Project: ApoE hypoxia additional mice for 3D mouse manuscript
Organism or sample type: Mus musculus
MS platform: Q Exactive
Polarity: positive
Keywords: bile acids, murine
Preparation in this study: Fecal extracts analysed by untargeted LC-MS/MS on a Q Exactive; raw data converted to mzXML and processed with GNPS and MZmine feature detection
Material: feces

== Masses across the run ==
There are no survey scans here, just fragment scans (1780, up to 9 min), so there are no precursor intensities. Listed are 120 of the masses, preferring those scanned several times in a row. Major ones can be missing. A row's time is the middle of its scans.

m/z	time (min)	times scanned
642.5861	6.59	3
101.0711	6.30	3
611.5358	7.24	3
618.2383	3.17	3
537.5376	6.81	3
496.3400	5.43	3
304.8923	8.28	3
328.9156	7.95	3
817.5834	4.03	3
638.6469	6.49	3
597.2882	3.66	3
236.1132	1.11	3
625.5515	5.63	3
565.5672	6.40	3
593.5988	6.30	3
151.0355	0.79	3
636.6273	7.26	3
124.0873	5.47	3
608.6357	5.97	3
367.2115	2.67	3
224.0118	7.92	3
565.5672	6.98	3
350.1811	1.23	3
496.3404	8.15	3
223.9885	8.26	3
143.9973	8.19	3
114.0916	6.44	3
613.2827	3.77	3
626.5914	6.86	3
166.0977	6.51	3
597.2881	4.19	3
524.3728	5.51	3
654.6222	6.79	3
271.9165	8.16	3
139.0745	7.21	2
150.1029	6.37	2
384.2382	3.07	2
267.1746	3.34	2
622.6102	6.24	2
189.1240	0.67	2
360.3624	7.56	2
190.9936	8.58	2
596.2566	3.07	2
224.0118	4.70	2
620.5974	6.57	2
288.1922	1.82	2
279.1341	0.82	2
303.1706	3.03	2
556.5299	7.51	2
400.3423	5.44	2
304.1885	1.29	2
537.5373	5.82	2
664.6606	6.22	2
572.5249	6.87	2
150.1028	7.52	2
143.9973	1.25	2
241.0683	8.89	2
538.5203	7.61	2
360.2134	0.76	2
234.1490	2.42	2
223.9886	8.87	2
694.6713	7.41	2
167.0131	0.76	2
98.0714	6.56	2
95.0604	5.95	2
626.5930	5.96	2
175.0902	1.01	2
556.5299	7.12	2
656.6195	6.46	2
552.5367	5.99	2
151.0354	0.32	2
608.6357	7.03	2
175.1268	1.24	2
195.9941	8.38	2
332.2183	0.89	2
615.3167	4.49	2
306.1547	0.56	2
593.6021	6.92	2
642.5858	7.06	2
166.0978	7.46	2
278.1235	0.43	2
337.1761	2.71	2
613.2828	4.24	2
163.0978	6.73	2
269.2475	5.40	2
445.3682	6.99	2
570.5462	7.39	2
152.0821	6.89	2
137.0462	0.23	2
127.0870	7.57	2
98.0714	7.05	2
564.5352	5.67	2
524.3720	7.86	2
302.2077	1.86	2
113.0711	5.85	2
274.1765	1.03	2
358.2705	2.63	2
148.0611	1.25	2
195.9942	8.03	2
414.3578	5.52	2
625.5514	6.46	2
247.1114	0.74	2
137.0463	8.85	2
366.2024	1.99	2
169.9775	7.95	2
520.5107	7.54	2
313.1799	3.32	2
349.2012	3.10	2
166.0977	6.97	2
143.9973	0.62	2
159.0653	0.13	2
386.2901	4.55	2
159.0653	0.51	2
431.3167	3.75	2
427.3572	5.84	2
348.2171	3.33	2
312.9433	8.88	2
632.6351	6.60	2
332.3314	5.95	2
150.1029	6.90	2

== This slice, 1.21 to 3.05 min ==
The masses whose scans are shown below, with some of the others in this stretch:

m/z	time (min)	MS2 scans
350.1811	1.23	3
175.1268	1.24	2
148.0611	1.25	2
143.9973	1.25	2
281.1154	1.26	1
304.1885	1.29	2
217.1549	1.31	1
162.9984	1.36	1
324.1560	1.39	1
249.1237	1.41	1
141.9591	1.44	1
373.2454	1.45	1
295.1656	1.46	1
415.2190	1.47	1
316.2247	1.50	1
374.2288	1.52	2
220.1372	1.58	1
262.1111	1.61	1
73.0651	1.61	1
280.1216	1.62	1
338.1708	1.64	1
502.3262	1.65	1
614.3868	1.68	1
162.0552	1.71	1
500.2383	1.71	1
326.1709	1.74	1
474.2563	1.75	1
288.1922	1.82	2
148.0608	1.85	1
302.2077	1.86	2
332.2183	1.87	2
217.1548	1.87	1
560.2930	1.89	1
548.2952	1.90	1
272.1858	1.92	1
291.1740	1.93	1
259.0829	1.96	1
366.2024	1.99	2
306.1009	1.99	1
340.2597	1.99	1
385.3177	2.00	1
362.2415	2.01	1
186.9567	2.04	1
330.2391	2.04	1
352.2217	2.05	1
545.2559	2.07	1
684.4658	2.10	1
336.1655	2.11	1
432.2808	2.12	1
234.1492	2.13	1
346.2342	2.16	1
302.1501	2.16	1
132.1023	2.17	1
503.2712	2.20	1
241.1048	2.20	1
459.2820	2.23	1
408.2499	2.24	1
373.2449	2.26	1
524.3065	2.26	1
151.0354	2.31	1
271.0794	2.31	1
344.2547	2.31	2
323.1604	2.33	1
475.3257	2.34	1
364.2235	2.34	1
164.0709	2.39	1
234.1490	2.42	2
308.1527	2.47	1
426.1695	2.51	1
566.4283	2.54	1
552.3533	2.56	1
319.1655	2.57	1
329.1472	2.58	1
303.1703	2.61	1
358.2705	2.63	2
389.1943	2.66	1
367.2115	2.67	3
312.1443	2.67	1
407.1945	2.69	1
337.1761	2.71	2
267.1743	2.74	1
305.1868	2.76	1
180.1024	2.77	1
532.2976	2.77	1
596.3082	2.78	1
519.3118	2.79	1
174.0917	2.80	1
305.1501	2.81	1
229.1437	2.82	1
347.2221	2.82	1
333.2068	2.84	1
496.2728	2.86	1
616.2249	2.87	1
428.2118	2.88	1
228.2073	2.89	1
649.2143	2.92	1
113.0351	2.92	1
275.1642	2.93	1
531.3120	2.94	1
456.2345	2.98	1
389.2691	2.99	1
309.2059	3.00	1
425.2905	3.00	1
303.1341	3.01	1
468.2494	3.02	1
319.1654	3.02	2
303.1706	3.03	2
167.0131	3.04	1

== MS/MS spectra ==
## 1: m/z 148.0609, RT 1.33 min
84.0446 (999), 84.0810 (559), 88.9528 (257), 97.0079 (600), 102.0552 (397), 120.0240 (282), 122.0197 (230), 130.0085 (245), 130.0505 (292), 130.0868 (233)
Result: [M+H]+ of C5H9NO4; probably glutamic acid, NC(CCC(=O)O)C(=O)O or a near isomer.

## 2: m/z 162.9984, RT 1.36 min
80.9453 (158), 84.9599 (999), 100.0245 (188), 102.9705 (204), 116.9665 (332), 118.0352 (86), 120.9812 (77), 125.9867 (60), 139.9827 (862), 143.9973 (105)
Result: Likely inorganic or metal-containing ion.

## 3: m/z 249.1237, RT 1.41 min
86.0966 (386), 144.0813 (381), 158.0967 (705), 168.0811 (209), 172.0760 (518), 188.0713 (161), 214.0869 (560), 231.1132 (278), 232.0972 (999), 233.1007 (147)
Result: The ion is C13H17N2O3+.
Chance of each structure for C13H16N2O3 [M+H]+: 2-amino-3-[2-(2-hydroxyethyl)-1H-indol-3-yl]propanoic acid, NC(Cc1c(CCO)[nH]c2ccccc12)C(=O)O 20% | something else 80%
Peak formulas, by exact mass: m/z 86.0966 C5H12N+ | m/z 144.0813 C10H10N+ | m/z 158.0967 C11H12N+ | m/z 168.0811 C12H10N+ | m/z 172.0760 C11H10NO+ | m/z 188.0713 C11H10NO2+ | m/z 214.0869 C13H12NO2+ | m/z 231.1132 C13H15N2O2+ | m/z 232.0972 C13H14NO3+

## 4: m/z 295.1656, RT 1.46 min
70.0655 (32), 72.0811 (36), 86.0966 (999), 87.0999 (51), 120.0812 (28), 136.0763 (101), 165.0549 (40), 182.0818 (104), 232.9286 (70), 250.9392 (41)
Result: Level 2: Ile-Tyr | C15H22N2O4 | [M+H]+ | CCC(C)C(N)C(=O)NC(Cc1ccc(O)cc1)C(=O)O Isomers are not excluded. Belongs to Organic acids and derivatives / Carboxylic acids and derivatives.
Peak formulas, by exact mass: m/z 70.0655 C4H8N+ | m/z 86.0966 C5H12N+ | m/z 120.0812 C8H10N+ | m/z 136.0763 C8H10NO+ | m/z 165.0549 C9H9O3+ | m/z 182.0818 C9H12NO3+

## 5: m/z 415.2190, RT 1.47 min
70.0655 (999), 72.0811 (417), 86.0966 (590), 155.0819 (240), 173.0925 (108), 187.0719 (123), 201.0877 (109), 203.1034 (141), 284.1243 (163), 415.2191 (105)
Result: Ion C18H31N4O7+, likely [M+H]+ of C18H30N4O7; structure open. Likely class: Polypeptides.
Chance of each structure for C18H30N4O7 [M+H]+: CCC(C)C(NC(=O)C(CCC(=O)O)NC(=O)CNC(=O)C1CCCN1)C(=O)O (in silico) 10% | CC(C)CC(NC(=O)C(CCC(=O)O)NC(=O)CNC(=O)C1CCCN1)C(=O)O (in silico) 9% | something else 81%
Peak formulas, by exact mass: m/z 70.0655 C4H8N+ | m/z 72.0811 C4H10N+ | m/z 86.0966 C5H12N+ | m/z 155.0819 C7H11N2O2+ | m/z 173.0925 C7H13N2O3+ | m/z 187.0719 C7H11N2O4+ | m/z 201.0877 C8H13N2O4+ | m/z 203.1034 C8H15N2O4+ | m/z 284.1243 C12H18N3O5+ | m/z 415.2191 precursor

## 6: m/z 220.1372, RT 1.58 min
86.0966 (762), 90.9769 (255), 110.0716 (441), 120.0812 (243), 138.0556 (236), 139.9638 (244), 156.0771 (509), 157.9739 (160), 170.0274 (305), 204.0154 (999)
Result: By mass alone: 86.0966 C5H12N+.

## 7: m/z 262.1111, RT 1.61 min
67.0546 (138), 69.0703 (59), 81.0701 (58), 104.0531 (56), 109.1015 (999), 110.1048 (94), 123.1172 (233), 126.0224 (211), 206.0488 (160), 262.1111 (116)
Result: The ion is C11H20NO4S+.
Peak formulas, by exact mass: m/z 67.0546 C5H7+ | m/z 69.0703 C5H9+ | m/z 81.0701 C6H9+ | m/z 104.0531 C4H10NS+ | m/z 109.1015 C8H13+ | m/z 123.1172 C9H15+ | m/z 126.0224 C2H8NO3S+ | m/z 206.0488 C7H12NO4S+ | m/z 262.1111 precursor

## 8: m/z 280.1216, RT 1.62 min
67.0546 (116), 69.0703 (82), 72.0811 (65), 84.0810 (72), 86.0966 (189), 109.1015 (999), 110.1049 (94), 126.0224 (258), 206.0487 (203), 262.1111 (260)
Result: Ion C11H22NO5S+, likely [M+H]+ of C11H21NO5S; structure open.
Peak formulas, by exact mass: m/z 67.0546 C5H7+ | m/z 69.0703 C5H9+ | m/z 72.0811 C4H10N+ | m/z 84.0810 C5H10N+ | m/z 86.0966 C5H12N+ | m/z 109.1015 C8H13+ | m/z 126.0224 C2H8NO3S+ | m/z 206.0487 C7H12NO4S+ | m/z 262.1111 C11H20NO4S+

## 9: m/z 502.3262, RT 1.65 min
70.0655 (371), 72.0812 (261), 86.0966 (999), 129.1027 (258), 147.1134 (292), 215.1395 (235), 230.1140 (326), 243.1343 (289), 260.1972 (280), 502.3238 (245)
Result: Ion C23H44N5O7+, likely [M+H]+ of C23H43N5O7; structure open. Likely class: Polypeptides.
Peak formulas, by exact mass: m/z 70.0655 C4H8N+ | m/z 72.0812 C4H10N+ | m/z 86.0966 C5H12N+ | m/z 129.1027 C6H13N2O+ | m/z 147.1134 C6H15N2O2+ | m/z 215.1395 C10H19N2O3+ | m/z 230.1140 C9H16N3O4+ | m/z 243.1343 C11H19N2O4+ | m/z 260.1972 C12H26N3O3+ | m/z 502.3238 precursor

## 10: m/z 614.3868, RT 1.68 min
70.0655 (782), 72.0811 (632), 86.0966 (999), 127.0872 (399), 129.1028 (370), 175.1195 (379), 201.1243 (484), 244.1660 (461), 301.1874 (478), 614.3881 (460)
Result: Ion C28H52N7O8+, likely [M+H]+ of C28H51N7O8; structure open. Likely class: Polypeptides.
Chance of each structure for C28H51N7O8 [M+H]+: CC(C)CC(NC(=O)C(NC(=O)C(N)C(C)C)C(C)O)C(=O)NCC(=O)N1CCCC1C(=O)NC(CCCCN)C(=O)O (in silico) 14% | something else 86%
Peak formulas, by exact mass: m/z 70.0655 C4H8N+ | m/z 72.0811 C4H10N+ | m/z 86.0966 C5H12N+ | m/z 127.0872 C6H11N2O+ | m/z 129.1028 C6H13N2O+ | m/z 175.1195 C6H15N4O2+ | m/z 201.1243 C9H17N2O3+ | m/z 244.1660 C11H22N3O3+ | m/z 301.1874 C13H25N4O4+ | m/z 614.3881 precursor

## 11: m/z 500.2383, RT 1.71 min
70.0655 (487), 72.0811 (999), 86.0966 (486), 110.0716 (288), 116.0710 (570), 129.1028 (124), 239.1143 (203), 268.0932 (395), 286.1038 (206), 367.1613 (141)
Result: Tentative composition C21H34N5O9+.
Peak formulas, by exact mass: m/z 70.0655 C4H8N+ | m/z 72.0811 C4H10N+ | m/z 86.0966 C5H12N+ | m/z 110.0716 C5H8N3+ | m/z 116.0710 C5H10NO2+ | m/z 129.1028 C6H13N2O+ | m/z 239.1143 C10H15N4O3+ | m/z 268.0932 C11H14N3O5+ | m/z 286.1038 C11H16N3O6+ | m/z 367.1613 C16H23N4O6+

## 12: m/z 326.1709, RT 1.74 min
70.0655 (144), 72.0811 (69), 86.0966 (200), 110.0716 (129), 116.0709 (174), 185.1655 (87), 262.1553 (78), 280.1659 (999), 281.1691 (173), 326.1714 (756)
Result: Ion C15H24N3O5+, likely [M+H]+ of C15H23N3O5; structure open.
Peak formulas, by exact mass: m/z 70.0655 C4H8N+ | m/z 72.0811 C4H10N+ | m/z 86.0966 C5H12N+ | m/z 110.0716 C5H8N3+ | m/z 116.0709 C5H10NO2+ | m/z 185.1655 C10H21N2O+ | m/z 262.1553 C14H20N3O2+ | m/z 280.1659 C14H22N3O3+ | m/z 326.1714 precursor

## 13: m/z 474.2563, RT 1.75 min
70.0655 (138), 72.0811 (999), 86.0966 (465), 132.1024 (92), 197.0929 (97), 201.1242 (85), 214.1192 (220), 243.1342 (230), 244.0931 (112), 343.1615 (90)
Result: Ion C20H36N5O8+, likely [M+H]+ of C20H35N5O8; structure open.
Peak formulas, by exact mass: m/z 70.0655 C4H8N+ | m/z 72.0811 C4H10N+ | m/z 86.0966 C5H12N+ | m/z 132.1024 C6H14NO2+ | m/z 197.0929 C9H13N2O3+ | m/z 201.1242 C9H17N2O3+ | m/z 214.1192 C9H16N3O3+ | m/z 243.1342 C11H19N2O4+ | m/z 244.0931 C9H14N3O5+ | m/z 343.1615 C14H23N4O6+

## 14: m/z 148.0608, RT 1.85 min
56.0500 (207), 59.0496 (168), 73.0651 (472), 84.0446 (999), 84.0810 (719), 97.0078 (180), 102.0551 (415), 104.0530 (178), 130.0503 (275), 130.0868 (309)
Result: [M+H]+ of C5H9NO4; probably glutamic acid, NC(CCC(=O)O)C(=O)O or a near isomer. Likely class: Carboxylic acids and derivatives.
Chance of each structure for C5H9NO4 [M+H]+: glutamic acid, NC(CCC(=O)O)C(=O)O 45% | something else 55%
Peak formulas, by exact mass: m/z 56.0500 C3H6N+ | m/z 59.0496 C3H7O+ | m/z 73.0651 C4H9O+ | m/z 84.0446 C4H6NO+ | m/z 102.0551 C4H8NO2+ | m/z 130.0503 C5H8NO3+

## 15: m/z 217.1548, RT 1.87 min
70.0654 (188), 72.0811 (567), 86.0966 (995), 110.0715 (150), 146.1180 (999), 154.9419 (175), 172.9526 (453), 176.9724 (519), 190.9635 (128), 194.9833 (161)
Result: Ion C10H21N2O3+, likely [M+H]+ of C10H20N2O3; structure open. Likely class: Carboxylic acids and derivatives.
Peak formulas, by exact mass: m/z 70.0654 C4H8N+ | m/z 72.0811 C4H10N+ | m/z 86.0966 C5H12N+ | m/z 146.1180 C7H16NO2+

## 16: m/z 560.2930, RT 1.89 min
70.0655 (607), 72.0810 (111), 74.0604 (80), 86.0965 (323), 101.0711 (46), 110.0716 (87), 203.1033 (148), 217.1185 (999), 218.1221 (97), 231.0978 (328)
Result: Ion C24H42N5O10+, likely [M+H]+ of C24H41N5O10; structure open. Likely class: Polypeptides.
Chance of each structure for C24H41N5O10 [M+H]+: CCC(C)C(NC(=O)C(CCC(=O)O)NC(=O)C(N)C(C)O)C(=O)N1CCCC1C(=O)NC(C(=O)O)C(C)O (in silico) 12% | CC(C)CC(NC(=O)C(CCC(=O)O)NC(=O)C(N)C(C)O)C(=O)N1CCCC1C(=O)NC(C(=O)O)C(C)O (in silico) 3% | something else 85%
Peak formulas, by exact mass: m/z 70.0655 C4H8N+ | m/z 72.0810 C4H10N+ | m/z 74.0604 C3H8NO+ | m/z 86.0965 C5H12N+ | m/z 101.0711 C4H9N2O+ | m/z 110.0716 C5H8N3+ | m/z 203.1033 C8H15N2O4+ | m/z 217.1185 C9H17N2O4+ | m/z 231.0978 C9H15N2O5+

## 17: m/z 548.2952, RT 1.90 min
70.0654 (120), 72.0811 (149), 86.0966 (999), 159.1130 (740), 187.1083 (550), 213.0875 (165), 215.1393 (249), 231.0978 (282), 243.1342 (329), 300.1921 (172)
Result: Ion C23H42N5O10+, likely [M+H]+ of C23H41N5O10; structure open. Likely class: Carboxylic acids and derivatives.
Chance of each structure for C23H41N5O10 [M+H]+: CC(C)CC(NC(=O)C(NC(=O)C(N)CO)C(C)C)C(=O)NC(CCC(=O)O)C(=O)NC(C(=O)O)C(C)O (in silico) 14% | something else 86%
Peak formulas, by exact mass: m/z 70.0654 C4H8N+ | m/z 72.0811 C4H10N+ | m/z 86.0966 C5H12N+ | m/z 159.1130 C7H15N2O2+ | m/z 187.1083 C8H15N2O3+ | m/z 213.0875 C9H13N2O4+ | m/z 215.1393 C10H19N2O3+ | m/z 231.0978 C9H15N2O5+ | m/z 243.1342 C11H19N2O4+ | m/z 300.1921 C14H26N3O4+

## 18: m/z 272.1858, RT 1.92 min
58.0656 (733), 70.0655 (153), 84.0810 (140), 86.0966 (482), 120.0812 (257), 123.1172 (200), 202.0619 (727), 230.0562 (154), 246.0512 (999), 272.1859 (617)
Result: Ion C14H26NO4+, likely [M+H]+ of C14H25NO4; structure open.

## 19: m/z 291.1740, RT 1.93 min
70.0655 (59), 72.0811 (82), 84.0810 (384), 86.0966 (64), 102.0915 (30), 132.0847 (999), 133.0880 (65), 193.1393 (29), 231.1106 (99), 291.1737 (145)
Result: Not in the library, but it fragments like Met-Leu (CSCCC(N)C(=O)NC(CC(C)C)C(=O)O) offset by +28.0313 = +C2H4. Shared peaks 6, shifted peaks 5. Likely C13H26N2O3S, observed as [M+H]+. The scaffold is a hypothesis.
Peak formulas, by exact mass: m/z 70.0655 C4H8N+ | m/z 84.0810 C5H10N+ | m/z 86.0966 C5H12N+ | m/z 102.0915 C5H12NO+ | m/z 132.0847 C6H14NS+ | m/z 291.1737 precursor

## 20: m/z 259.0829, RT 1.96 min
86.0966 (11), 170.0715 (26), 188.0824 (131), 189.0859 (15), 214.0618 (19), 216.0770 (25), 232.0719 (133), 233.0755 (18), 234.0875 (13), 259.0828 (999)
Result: Ion C12H11N4O3+, likely [M+H]+ of C12H10N4O3; structure open. Likely class: Pteridines and derivatives.
Chance of each structure for C12H10N4O3 [M+H]+: 11-hydroxylumichrome, Cc1cc2nc3[nH]c(=O)[nH]c(=O)c3nc2cc1CO 17% | 8-methoxy-7-methyl-1H-benzo[g]pteridine-2,4-dione, COc1cc2nc3[nH]c(=O)[nH]c(=O)c3nc2cc1C 4% | 8-(hydroxymethyl)-7-methyl-1H-benzo[g]pteridine-2,4-dione, Cc1cc2nc3c(=O)[nH]c(=O)nc-3[nH]c2cc1CO (in silico) 3% | something else 76%
Peak formulas, by exact mass: m/z 170.0715 C10H8N3+ | m/z 188.0824 C10H10N3O+ | m/z 214.0618 C11H8N3O2+ | m/z 216.0770 C11H10N3O2+ | m/z 232.0719 C11H10N3O3+ | m/z 259.0828 precursor

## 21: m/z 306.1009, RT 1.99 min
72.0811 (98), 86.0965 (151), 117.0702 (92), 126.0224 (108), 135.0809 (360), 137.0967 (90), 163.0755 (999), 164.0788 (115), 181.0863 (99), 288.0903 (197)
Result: Ion C12H20NO6S+, likely [M+H]+ of C12H19NO6S; structure open.
Peak formulas, by exact mass: m/z 72.0811 C4H10N+ | m/z 86.0965 C5H12N+ | m/z 117.0702 C9H9+ | m/z 126.0224 C2H8NO3S+ | m/z 135.0809 C9H11O+ | m/z 137.0967 C9H13O+ | m/z 163.0755 C10H11O2+ | m/z 181.0863 C10H13O3+ | m/z 288.0903 C12H18NO5S+

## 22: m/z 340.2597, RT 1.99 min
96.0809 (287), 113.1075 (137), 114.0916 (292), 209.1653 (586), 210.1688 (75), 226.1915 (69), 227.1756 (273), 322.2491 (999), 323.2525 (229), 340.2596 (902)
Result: The ion is C18H34N3O3+. Likely class: Lactams.
Peak formulas, by exact mass: m/z 96.0809 C6H10N+ | m/z 113.1075 C6H13N2+ | m/z 114.0916 C6H12NO+ | m/z 209.1653 C12H21N2O+ | m/z 226.1915 C12H24N3O+ | m/z 227.1756 C12H23N2O2+ | m/z 322.2491 C18H32N3O2+ | m/z 340.2596 precursor

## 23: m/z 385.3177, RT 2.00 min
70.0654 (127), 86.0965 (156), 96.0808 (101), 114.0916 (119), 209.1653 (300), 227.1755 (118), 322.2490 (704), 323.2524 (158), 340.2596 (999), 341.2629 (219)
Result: Precursor loses C2H7N to 340.2596. By mass alone: 114.0916 C6H12NO+, 96.0808 C6H10N+, 86.0965 C5H12N+, 70.0654 C4H8N+. Candidate ion formulas, none certain: C20H41N4O3+, score 0.36.

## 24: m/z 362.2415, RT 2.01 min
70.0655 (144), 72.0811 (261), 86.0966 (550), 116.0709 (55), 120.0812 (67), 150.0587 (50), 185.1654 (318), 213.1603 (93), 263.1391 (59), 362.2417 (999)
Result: By mass alone: 120.0812 C8H10N+, 116.0709 C5H10NO2+, 86.0966 C5H12N+, 72.0811 C4H10N+, 70.0655 C4H8N+.

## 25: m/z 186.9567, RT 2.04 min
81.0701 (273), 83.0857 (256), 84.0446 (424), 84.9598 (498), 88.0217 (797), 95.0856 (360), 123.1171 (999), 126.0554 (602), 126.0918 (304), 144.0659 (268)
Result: No annotation.

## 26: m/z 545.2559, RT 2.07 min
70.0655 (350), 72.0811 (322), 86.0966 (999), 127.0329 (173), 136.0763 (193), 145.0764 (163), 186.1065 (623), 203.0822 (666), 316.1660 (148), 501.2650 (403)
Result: By mass alone: 145.0764 C9H9N2+, 136.0763 C8H10NO+, 86.0966 C5H12N+, 72.0811 C4H10N+, 70.0655 C4H8N+.

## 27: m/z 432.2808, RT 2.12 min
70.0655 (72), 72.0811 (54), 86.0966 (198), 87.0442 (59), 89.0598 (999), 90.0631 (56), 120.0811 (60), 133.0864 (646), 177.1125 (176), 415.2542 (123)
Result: [M+NH4]+ of C18H38O10, probably Nonaethylene glycol, OCCOCCOCCOCCOCCOCCOCCOCCOCCO. Likely class: Organooxygen compounds.
Chance of each structure for C18H38O10 [M+NH4]+: Nonaethylene glycol, OCCOCCOCCOCCOCCOCCOCCOCCOCCO 83% | something else 17%
Peak formulas, by exact mass: m/z 87.0442 C4H7O2+ | m/z 89.0598 C4H9O2+ from *CCOCCO | m/z 133.0864 C6H13O3+ from *CCOCCOCCO | m/z 177.1125 C8H17O4+ from *CCOCCOCCOCCO | m/z 415.2542 C18H39O10+

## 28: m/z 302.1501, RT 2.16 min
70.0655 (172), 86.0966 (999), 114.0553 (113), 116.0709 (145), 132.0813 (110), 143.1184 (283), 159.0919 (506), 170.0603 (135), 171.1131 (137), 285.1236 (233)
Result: [M+H]+ of C16H19N3O3; probably trp-pro, NC(Cc1c[nH]c2ccccc12)C(=O)N1CCCC1C(=O)O or a near isomer. Likely class: Carboxylic acids and derivatives.
Peak formulas, by exact mass: m/z 70.0655 C4H8N+ | m/z 86.0966 C5H12N+ | m/z 114.0553 C5H8NO2+ | m/z 116.0709 C5H10NO2+ | m/z 132.0813 C9H10N+ | m/z 143.1184 C7H15N2O+ | m/z 159.0919 C10H11N2+ | m/z 170.0603 C11H8NO+ | m/z 171.1131 C8H15N2O2+ | m/z 285.1236 C16H17N2O3+

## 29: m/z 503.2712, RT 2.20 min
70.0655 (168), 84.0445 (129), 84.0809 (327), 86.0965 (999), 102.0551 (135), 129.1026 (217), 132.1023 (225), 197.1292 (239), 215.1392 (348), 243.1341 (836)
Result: Tentatively CC(C)CC(N)C(=O)NC(CCC(=O)O)C(=O)NC(CCC(=O)O)C(=O)NC(CC(C)C)C(=O)O or a related isomer (C22H38N4O9, [M+H]+). Likely class: Polypeptides.
Chance of each structure for C22H38N4O9 [M+H]+: CC(C)CC(N)C(=O)NC(CCC(=O)O)C(=O)NC(CCC(=O)O)C(=O)NC(CC(C)C)C(=O)O 34% | something else 66%
Peak formulas, by exact mass: m/z 70.0655 C4H8N+ | m/z 84.0445 C4H6NO+ | m/z 84.0809 C5H10N+ | m/z 86.0965 C5H12N+ | m/z 102.0551 C4H8NO2+ | m/z 129.1026 C6H13N2O+ | m/z 132.1023 C6H14NO2+ | m/z 197.1292 C10H17N2O2+ | m/z 215.1392 C10H19N2O3+ | m/z 243.1341 C11H19N2O4+

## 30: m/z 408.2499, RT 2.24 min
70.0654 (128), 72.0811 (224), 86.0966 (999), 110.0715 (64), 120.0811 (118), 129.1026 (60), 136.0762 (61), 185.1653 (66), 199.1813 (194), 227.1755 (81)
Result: Tentatively Leu-Ile-Tyr, CCC(C)C(NC(=O)C(N)CC(C)C)C(=O)NC(Cc1ccc(O)cc1)C(=O)O or a related isomer (C21H33N3O5, [M+H]+). Likely class: Polypeptides.
Chance of each structure for C21H33N3O5 [M+H]+: Leu-Ile-Tyr, CCC(C)C(NC(=O)C(N)CC(C)C)C(=O)NC(Cc1ccc(O)cc1)C(=O)O 5% | Leu-Leu-Tyr, CC(C)CC(N)C(=O)NC(CC(C)C)C(=O)NC(Cc1ccc(O)cc1)C(=O)O 5% | Ile-Ile-Tyr, CCC(C)C(N)C(=O)NC(C(=O)NC(Cc1ccc(O)cc1)C(=O)O)C(C)CC 3% | Ile-Leu-Tyr, CCC(C)C(N)C(=O)NC(CC(C)C)C(=O)NC(Cc1ccc(O)cc1)C(=O)O 3% | something else 84%
Peak formulas, by exact mass: m/z 70.0654 C4H8N+ | m/z 72.0811 C4H10N+ | m/z 86.0966 C5H12N+ | m/z 110.0715 C5H8N3+ | m/z 120.0811 C8H10N+ | m/z 129.1026 C6H13N2O+ | m/z 136.0762 C8H10NO+ | m/z 185.1653 C10H21N2O+ | m/z 199.1813 C11H23N2O+ | m/z 227.1755 C12H23N2O2+

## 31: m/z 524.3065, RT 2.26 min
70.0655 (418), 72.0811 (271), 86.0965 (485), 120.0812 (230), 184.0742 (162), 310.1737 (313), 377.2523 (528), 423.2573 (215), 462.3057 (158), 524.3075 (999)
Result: By mass alone: 120.0812 C8H10N+, 86.0965 C5H12N+, 72.0811 C4H10N+, 70.0655 C4H8N+.

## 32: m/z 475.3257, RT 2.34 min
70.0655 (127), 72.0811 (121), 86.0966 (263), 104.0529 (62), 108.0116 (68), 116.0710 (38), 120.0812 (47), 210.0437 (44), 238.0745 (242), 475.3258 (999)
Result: [M+Na]+ of C24H44N4O4, probably O=C1CCCCCNC(=O)CCCCCNC(=O)CCCCCNC(=O)CCCCCN1. Likely class: Lactams. This ion alone may not settle the call.
Peak formulas, by exact mass: m/z 70.0655 C4H8N+ | m/z 72.0811 C4H10N+ | m/z 86.0966 C5H12N+ | m/z 116.0710 C5H10NO2+ | m/z 120.0812 C8H10N+ | m/z 475.3258 precursor

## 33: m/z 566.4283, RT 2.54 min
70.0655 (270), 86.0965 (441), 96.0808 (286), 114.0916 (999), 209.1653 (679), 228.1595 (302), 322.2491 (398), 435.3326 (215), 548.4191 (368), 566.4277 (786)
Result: Tentative composition C30H56N5O5+.
Chance of each structure for C30H55N5O5 [M+H]+: O=C1CCCCCNC(=O)CCCCCNC(=O)CCCCCNC(=O)CCCCCNC(=O)CCCCCN1 48% | something else 52%
Peak formulas, by exact mass: m/z 70.0655 C4H8N+ | m/z 86.0965 C5H12N+ | m/z 96.0808 C6H10N+ | m/z 114.0916 C6H12NO+ | m/z 209.1653 C12H21N2O+ | m/z 228.1595 C12H22NO3+ | m/z 322.2491 C18H32N3O2+ | m/z 435.3326 C24H43N4O3+ | m/z 548.4191 C30H54N5O4+ | m/z 566.4277 precursor

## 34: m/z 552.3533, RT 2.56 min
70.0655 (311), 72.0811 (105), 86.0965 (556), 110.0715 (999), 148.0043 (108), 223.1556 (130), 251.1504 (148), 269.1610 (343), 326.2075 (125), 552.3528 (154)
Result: Tentative composition C26H46N7O6+.
Peak formulas, by exact mass: m/z 70.0655 C4H8N+ | m/z 72.0811 C4H10N+ | m/z 86.0965 C5H12N+ | m/z 110.0715 C5H8N3+ | m/z 223.1556 C11H19N4O+ | m/z 269.1610 C12H21N4O3+ | m/z 326.2075 C16H28N3O4+ | m/z 552.3528 precursor

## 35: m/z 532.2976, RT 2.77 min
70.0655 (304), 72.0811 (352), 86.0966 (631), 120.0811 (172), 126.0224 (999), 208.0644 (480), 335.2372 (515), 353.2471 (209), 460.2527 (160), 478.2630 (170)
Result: By mass alone: 120.0811 C8H10N+, 86.0966 C5H12N+, 72.0811 C4H10N+, 70.0655 C4H8N+.

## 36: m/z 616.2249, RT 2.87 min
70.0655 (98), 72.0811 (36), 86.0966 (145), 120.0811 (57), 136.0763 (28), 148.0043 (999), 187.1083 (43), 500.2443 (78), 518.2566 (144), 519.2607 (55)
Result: Ion C26H43NNaO10S2+, likely [M+Na]+ of C26H43NO10S2; structure open. Likely class: Steroids and steroid derivatives.
Peak formulas, by exact mass: m/z 70.0655 C4H8N+ | m/z 86.0966 C5H12N+ | m/z 120.0811 C8H10N+ | m/z 148.0043 C2H7NNaO3S+ | m/z 518.2566 C26H41NNaO6S+

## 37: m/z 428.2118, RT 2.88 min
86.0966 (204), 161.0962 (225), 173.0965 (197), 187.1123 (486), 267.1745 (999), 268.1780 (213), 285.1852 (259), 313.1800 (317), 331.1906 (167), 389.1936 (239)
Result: Tentative composition C17H34NO11+. This spectrum alone may not be enough to confirm it.

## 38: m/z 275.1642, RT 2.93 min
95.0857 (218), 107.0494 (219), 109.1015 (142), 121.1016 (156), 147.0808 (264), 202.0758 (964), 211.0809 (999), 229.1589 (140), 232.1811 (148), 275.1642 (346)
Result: Ion C17H23O3+, likely [M+H]+ of C17H22O3; structure open. Much of the strong signal is not assigned to this ion.

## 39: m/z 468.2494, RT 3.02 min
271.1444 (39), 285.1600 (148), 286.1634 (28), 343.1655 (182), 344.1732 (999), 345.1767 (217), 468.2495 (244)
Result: Candidate ion formulas, none certain: C26H34N3O5+, score 0.73. The first would be C26H33N3O5 as [M+H]+. Assuming C26H34N3O5+: fragment formulas: 343.1655 C19H23N2O4+, 285.1600 C17H21N2O2+.

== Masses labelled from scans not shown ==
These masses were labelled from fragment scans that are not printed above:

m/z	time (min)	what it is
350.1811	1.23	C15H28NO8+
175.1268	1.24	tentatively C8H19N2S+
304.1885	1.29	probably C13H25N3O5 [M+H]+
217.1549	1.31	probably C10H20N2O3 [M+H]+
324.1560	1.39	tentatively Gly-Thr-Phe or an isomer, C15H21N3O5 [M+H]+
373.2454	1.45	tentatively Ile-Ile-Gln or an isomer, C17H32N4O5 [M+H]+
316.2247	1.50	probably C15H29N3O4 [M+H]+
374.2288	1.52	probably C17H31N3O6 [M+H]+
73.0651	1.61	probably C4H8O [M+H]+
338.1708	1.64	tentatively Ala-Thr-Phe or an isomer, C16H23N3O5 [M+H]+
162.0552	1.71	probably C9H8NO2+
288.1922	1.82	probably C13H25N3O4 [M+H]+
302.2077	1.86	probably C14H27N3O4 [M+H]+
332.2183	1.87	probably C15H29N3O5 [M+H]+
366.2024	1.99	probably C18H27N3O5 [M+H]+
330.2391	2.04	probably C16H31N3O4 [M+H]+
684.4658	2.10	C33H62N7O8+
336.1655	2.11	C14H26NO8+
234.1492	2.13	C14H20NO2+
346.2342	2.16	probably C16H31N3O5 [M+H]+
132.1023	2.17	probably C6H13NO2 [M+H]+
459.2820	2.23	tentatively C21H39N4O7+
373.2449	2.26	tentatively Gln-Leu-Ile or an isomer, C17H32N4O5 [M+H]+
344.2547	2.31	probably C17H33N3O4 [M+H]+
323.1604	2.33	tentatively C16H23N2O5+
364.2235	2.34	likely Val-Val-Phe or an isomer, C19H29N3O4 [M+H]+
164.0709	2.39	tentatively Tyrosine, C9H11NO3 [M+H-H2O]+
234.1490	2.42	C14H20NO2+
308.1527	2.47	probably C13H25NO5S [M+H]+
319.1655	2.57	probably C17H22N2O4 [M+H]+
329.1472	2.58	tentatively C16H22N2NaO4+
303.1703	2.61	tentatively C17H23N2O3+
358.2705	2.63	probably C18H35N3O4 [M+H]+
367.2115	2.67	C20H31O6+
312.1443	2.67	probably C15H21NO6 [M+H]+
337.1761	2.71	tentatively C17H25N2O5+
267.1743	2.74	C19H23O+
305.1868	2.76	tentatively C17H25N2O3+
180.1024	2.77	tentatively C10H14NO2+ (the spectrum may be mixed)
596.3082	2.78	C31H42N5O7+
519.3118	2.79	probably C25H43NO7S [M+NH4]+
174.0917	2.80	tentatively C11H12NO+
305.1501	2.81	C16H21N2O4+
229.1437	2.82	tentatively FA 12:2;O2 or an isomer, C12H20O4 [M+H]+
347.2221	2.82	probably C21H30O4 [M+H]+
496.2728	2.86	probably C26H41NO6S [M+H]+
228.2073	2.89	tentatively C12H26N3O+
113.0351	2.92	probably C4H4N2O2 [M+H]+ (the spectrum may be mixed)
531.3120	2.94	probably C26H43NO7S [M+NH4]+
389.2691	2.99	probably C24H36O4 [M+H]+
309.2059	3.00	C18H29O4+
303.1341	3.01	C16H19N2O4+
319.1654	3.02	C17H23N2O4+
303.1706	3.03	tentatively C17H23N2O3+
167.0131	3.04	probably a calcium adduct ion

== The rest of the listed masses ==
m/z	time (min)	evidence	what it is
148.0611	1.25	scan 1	likely glutamic acid or an isomer, C5H9NO4 [M+H]+
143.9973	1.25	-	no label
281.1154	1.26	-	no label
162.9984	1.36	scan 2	probably an inorganic or metal-containing ion
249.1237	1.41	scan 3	C13H17N2O3+
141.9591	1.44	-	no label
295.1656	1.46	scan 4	putatively Ile-Tyr or an isomer, C15H22N2O4 [M+H]+
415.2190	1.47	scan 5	probably C18H30N4O7 [M+H]+
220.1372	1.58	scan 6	no label
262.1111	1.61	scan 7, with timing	probably [M+H-H2O]+ of the molecule that gives 280.1216 (C11H21NO5S)
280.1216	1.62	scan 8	probably C11H21NO5S [M+H]+
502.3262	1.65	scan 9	probably C23H43N5O7 [M+H]+
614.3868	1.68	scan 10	probably C28H51N7O8 [M+H]+
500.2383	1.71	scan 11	tentatively C21H34N5O9+
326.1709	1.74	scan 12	probably C15H23N3O5 [M+H]+
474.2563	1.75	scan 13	probably C20H35N5O8 [M+H]+
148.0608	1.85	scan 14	likely glutamic acid or an isomer, C5H9NO4 [M+H]+
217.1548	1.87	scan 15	probably C10H20N2O3 [M+H]+
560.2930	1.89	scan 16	probably C24H41N5O10 [M+H]+
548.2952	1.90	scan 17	probably C23H41N5O10 [M+H]+
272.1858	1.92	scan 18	probably C14H25NO4 [M+H]+
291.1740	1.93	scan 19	probably C13H26N2O3S [M+H]+
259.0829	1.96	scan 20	probably C12H10N4O3 [M+H]+
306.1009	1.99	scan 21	probably C12H19NO6S [M+H]+
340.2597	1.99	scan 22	C18H34N3O3+
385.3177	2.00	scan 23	no label
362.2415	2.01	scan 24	no label
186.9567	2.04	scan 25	no label
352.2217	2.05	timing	probably [M+Na]+ of the molecule that gives 330.2391 (C16H31N3O4)
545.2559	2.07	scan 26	no label
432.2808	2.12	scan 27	likely Nonaethylene glycol, C18H38O10 [M+NH4]+, usually a lab contaminant
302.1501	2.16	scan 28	likely trp-pro or an isomer, C16H19N3O3 [M+H]+
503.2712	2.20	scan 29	tentatively CC(C)CC(N)C(=O)NC(CCC(=O)O)C(=O)NC(CCC(=O)O)C(=O)NC(CC(C)C)C(=O)O or an isomer, C22H38N4O9 [M+H]+
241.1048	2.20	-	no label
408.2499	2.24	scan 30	tentatively Leu-Ile-Tyr or an isomer, C21H33N3O5 [M+H]+
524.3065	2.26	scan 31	no label
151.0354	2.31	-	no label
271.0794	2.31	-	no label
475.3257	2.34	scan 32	likely O=C1CCCCCNC(=O)CCCCCNC(=O)CCCCCNC(=O)CCCCCN1, C24H44N4O4 [M+Na]+, usually a lab contaminant
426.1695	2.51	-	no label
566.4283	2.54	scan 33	tentatively C30H56N5O5+
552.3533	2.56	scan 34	tentatively C26H46N7O6+
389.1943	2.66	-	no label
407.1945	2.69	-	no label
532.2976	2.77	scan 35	no label
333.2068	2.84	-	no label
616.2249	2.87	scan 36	probably C26H43NO10S2 [M+Na]+
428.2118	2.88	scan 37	tentatively C17H34NO11+
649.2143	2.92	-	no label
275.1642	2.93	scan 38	probably C17H22O3 [M+H]+ (the spectrum may be mixed)
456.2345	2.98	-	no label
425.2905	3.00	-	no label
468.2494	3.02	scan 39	no label

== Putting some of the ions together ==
- At 1.62 min, 2 masses probably come from one molecule, C11H21NO5S: 280.1216 [M+H]+ and 262.1111 [M+H-H2O]+.
- At 2.04 min, 2 masses probably come from one molecule, C16H31N3O4: 330.2391 [M+H]+ and 352.2217 [M+Na]+.